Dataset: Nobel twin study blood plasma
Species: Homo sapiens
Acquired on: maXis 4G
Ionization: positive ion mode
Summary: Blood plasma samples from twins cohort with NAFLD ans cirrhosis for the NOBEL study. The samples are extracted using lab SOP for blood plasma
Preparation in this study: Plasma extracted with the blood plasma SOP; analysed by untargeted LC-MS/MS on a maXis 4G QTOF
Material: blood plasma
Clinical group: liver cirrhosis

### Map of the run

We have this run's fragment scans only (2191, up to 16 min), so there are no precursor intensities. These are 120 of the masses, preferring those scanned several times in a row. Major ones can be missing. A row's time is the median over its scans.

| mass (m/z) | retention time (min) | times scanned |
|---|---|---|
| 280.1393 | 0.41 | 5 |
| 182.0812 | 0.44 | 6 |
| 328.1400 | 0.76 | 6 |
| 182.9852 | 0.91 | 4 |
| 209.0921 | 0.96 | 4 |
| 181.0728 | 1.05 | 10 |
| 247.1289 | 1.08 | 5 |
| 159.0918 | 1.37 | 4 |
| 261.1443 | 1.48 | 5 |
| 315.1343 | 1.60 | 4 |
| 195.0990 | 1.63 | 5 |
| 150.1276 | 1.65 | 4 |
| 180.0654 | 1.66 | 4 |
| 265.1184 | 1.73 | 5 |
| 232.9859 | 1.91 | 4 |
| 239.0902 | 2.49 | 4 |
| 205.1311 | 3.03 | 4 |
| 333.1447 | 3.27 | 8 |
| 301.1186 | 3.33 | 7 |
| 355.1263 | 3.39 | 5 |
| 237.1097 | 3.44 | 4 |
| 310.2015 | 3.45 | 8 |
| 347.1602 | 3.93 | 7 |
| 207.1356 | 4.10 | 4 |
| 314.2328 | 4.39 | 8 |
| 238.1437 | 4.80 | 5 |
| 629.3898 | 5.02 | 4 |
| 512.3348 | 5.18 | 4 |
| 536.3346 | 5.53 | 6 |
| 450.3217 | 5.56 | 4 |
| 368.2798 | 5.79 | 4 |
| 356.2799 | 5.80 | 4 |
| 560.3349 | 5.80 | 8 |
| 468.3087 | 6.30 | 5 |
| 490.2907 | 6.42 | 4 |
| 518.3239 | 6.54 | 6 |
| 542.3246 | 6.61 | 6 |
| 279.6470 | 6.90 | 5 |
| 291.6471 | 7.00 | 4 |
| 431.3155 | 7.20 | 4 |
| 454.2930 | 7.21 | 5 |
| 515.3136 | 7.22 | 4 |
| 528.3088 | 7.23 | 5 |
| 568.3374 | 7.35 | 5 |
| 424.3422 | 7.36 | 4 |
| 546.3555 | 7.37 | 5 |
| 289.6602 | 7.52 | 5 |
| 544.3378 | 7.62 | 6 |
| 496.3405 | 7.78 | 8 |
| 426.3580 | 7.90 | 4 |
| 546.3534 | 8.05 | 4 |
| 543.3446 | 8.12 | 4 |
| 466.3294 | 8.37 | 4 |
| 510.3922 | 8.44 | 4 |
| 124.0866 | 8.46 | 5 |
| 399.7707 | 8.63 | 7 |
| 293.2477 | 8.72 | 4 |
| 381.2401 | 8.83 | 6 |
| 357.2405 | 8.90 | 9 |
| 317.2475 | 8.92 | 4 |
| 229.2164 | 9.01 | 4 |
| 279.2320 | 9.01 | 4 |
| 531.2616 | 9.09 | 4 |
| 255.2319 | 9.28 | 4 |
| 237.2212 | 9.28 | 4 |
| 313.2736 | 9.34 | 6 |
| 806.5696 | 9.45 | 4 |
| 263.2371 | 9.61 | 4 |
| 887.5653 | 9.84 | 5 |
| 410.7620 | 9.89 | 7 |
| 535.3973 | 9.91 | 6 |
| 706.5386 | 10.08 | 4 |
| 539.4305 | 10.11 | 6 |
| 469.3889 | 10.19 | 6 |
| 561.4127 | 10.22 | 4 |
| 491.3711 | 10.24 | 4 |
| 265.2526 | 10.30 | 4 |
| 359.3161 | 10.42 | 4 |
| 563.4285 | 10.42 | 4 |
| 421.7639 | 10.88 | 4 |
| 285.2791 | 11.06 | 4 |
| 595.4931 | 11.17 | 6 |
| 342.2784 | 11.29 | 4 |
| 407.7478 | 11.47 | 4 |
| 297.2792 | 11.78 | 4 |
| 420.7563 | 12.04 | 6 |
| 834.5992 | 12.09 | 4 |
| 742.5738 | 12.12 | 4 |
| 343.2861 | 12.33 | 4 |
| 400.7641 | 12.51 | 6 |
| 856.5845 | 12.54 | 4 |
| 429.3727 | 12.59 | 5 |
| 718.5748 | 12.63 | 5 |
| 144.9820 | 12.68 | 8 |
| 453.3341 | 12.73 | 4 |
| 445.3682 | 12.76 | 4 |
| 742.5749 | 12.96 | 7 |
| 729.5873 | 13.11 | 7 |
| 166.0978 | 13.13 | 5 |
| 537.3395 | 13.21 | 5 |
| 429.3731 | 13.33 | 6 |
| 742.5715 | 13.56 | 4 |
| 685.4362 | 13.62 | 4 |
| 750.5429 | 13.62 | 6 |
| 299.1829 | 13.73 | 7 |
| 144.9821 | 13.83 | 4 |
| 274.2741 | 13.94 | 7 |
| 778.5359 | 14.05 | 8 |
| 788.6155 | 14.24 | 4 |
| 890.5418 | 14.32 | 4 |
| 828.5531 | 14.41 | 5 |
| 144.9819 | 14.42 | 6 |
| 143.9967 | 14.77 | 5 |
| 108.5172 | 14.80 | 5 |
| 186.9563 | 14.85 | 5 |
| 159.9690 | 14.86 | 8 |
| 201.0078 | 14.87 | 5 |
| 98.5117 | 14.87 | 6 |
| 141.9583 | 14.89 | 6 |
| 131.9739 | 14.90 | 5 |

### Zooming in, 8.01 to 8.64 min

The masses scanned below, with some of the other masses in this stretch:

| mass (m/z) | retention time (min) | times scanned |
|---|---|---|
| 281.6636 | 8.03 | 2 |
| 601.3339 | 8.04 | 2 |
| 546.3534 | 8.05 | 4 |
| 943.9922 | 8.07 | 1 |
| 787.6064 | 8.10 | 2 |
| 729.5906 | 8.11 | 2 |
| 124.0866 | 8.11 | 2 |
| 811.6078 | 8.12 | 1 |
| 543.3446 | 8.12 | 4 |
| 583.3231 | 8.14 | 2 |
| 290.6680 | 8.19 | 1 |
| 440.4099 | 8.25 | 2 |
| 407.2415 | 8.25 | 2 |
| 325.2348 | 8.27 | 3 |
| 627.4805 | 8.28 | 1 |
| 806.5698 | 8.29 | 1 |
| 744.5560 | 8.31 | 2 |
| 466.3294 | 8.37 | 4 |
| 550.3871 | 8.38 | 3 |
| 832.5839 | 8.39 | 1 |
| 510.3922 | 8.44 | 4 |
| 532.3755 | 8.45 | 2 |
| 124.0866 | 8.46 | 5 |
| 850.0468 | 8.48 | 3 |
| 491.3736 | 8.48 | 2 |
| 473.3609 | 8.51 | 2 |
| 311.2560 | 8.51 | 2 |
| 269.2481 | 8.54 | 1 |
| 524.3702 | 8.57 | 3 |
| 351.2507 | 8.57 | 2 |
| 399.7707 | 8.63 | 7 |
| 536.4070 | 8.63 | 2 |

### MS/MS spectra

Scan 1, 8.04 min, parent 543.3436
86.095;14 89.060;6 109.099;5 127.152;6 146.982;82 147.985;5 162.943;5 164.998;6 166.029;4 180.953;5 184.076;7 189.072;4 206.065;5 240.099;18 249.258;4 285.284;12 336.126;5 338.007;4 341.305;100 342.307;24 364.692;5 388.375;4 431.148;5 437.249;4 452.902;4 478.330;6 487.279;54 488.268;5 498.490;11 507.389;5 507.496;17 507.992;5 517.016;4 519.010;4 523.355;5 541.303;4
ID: Neutral losses: C4H8 to 487.279. Low-mass fragments fit 89.060 C4H9O2+. No confident formula. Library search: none.

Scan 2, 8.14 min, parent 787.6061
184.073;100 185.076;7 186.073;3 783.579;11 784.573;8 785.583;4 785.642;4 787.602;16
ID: Ion formula C44H85NO8P+; adduct and structure open. The selected precursor is its M+1 isotope peak.

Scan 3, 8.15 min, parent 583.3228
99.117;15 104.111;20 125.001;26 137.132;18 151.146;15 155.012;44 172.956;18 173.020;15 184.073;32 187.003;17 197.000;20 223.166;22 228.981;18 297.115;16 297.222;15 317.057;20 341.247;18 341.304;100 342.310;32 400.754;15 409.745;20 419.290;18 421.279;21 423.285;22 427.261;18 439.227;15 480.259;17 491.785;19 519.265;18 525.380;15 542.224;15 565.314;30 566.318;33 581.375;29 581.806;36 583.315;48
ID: Low-mass fragments fit 137.132 C10H17+, 99.117 C7H15+. No confident formula. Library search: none.

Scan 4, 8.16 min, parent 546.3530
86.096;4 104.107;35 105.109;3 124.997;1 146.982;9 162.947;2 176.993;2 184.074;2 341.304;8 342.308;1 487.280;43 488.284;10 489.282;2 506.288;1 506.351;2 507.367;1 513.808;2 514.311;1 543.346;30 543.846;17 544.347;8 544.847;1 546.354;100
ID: Assigned ions: 487.280 C23H45NaO7P+, 341.304 C21H41O3+, 146.982 C2H5NaO4P+, 104.107 C5H14NO+. Tentatively the lipid LPC 18:0 (C26H54NO7P, [M+Na]+).

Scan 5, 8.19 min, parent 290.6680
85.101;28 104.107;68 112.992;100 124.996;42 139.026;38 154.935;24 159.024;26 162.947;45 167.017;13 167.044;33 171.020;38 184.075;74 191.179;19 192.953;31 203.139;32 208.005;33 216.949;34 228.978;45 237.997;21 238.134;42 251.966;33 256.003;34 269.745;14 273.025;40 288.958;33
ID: Low-mass fragments fit 85.101 C6H13+. No confident formula. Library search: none.

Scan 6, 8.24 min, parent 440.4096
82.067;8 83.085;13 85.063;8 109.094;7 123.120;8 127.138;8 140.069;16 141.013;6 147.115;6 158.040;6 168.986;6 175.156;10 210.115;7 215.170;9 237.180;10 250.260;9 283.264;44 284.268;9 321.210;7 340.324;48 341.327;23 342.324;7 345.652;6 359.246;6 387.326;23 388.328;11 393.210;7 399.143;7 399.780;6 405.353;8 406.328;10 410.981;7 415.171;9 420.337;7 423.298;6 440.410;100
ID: Ion formula probably C27H54NO3+.

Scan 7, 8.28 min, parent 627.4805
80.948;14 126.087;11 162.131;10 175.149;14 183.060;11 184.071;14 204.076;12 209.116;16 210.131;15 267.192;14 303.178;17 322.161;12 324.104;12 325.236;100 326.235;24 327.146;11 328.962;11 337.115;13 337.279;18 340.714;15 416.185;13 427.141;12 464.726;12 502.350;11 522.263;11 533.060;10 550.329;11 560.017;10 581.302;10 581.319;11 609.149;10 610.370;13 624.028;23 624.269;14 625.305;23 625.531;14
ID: Ion formula probably C34H68NaO8+. Another ion of the same compound would help confirm this. Much of the strong signal is not assigned to this ion.

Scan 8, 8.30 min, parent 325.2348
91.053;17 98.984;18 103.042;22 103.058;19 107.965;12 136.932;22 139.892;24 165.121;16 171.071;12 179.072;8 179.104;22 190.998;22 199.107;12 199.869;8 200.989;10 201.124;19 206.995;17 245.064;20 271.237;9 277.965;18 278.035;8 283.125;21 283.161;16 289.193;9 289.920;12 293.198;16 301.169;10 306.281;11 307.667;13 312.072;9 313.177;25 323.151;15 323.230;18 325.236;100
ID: Ion formula C17H34NaO4+; adduct and structure open. Another ion of the same compound would help confirm this. Much of the strong signal is not assigned to this ion.

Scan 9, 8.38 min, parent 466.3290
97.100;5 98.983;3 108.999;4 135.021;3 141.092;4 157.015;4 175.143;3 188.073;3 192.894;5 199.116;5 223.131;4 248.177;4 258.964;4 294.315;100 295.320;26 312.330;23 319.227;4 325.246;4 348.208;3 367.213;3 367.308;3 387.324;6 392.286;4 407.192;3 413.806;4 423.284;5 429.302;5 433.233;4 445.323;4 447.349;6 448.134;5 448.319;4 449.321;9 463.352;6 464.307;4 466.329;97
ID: Assigned ions: 294.315 C20H40N+, 97.100 C7H13+. Likely the lipid LPE O-18:1 (C23H48NO6P, [M+H]+).

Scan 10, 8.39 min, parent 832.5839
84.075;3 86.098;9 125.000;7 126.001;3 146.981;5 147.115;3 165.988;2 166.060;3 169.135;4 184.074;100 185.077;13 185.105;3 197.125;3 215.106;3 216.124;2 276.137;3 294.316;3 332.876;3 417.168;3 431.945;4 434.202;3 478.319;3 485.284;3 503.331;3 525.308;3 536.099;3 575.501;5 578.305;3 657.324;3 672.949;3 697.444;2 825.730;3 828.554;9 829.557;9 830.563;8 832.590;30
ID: Fragment formulas: 575.501 C37H67O4+, 125.000 C2H6O4P+. Ion formula probably C48H83NO8P+.

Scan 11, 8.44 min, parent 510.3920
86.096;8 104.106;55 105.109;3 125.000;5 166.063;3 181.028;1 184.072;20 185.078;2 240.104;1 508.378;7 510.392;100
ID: Likely the lipid LPC O-18:0 (C26H56NO6P, [M+H]+).

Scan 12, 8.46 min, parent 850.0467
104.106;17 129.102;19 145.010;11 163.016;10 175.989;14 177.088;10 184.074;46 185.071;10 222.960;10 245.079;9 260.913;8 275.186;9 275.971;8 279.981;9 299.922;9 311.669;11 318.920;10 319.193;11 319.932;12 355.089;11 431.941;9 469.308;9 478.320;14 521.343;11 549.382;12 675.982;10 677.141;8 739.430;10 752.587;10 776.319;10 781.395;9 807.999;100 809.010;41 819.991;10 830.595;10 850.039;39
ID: Neutral losses: C3H6 to 807.999. Low-mass fragments fit 129.102 C6H13N2O+. No confident formula. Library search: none.

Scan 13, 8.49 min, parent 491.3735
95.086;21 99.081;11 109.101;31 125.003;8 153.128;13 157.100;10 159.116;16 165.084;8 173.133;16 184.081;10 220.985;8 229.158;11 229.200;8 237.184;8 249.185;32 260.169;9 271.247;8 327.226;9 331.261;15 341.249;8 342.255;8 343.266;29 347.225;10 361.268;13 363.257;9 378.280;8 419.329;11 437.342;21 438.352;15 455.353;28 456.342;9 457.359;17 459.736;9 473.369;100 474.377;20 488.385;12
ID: Ion formula C30H51O5+; adduct and structure open.

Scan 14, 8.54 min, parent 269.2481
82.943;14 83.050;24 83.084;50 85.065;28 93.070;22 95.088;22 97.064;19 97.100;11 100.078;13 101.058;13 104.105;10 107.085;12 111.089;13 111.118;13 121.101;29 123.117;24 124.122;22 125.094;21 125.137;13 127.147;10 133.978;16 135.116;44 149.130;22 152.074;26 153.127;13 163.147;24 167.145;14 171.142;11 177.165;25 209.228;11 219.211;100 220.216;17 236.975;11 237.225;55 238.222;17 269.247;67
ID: Ion formula C17H33O2+; adduct and structure open. This scan alone may not settle the call.

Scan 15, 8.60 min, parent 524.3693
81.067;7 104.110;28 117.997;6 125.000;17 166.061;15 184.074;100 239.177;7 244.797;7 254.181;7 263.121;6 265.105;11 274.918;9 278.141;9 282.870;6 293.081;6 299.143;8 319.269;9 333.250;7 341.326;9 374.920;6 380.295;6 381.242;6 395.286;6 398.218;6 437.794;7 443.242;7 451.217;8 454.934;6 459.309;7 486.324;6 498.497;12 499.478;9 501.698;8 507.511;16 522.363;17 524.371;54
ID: Ion formula C26H55NO7P+; adduct and structure open. This scan alone may not settle the call.

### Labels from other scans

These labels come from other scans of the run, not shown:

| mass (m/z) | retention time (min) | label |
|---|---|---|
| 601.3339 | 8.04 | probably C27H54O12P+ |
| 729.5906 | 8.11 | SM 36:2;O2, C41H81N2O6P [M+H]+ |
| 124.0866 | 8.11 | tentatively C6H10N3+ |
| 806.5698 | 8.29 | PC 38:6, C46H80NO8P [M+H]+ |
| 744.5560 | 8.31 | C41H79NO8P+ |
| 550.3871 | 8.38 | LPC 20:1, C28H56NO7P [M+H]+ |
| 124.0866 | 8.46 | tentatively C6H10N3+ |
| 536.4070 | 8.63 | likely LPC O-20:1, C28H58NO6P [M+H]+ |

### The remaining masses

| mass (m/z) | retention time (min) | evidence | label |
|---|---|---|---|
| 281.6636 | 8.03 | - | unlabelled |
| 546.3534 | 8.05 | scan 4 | tentatively LPC 18:0, C26H54NO7P [M+Na]+ |
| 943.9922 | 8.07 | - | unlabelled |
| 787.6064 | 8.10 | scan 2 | perhaps an isotope peak of C44H85NO8P+ |
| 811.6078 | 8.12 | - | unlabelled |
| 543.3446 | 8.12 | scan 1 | unlabelled |
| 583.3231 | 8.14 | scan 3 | unlabelled |
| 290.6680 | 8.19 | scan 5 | unlabelled |
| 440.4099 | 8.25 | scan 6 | tentatively C27H54NO3+ |
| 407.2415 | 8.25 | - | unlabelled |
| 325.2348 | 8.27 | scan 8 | probably C17H34NaO4+ (the spectrum may be mixed) |
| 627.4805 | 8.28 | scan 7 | tentatively C34H68NaO8+ (the spectrum may be mixed) |
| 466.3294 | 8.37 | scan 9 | likely LPE O-18:1, C23H48NO6P [M+H]+ |
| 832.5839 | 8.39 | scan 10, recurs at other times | tentatively C48H83NO8P+ (perhaps background, or a peak's tail) |
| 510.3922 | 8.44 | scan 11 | likely LPC O-18:0, C26H56NO6P [M+H]+ |
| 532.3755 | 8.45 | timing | probably [M+Na]+ of the molecule that gives 510.3922 (likely LPC O-18:0) |
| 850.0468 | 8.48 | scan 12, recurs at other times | unlabelled (perhaps background, or a peak's tail) |
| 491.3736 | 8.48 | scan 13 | probably C30H51O5+ |
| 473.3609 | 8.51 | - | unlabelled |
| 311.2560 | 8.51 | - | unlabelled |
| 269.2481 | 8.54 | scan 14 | probably C17H33O2+ |
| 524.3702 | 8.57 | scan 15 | probably C26H55NO7P+ |
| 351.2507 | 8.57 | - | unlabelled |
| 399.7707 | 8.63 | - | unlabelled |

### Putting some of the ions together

- At 8.44 min, 2 masses probably come from one molecule, likely LPC O-18:0 (C26H56NO6P): 510.3922 [M+H]+ and 532.3755 [M+Na]+.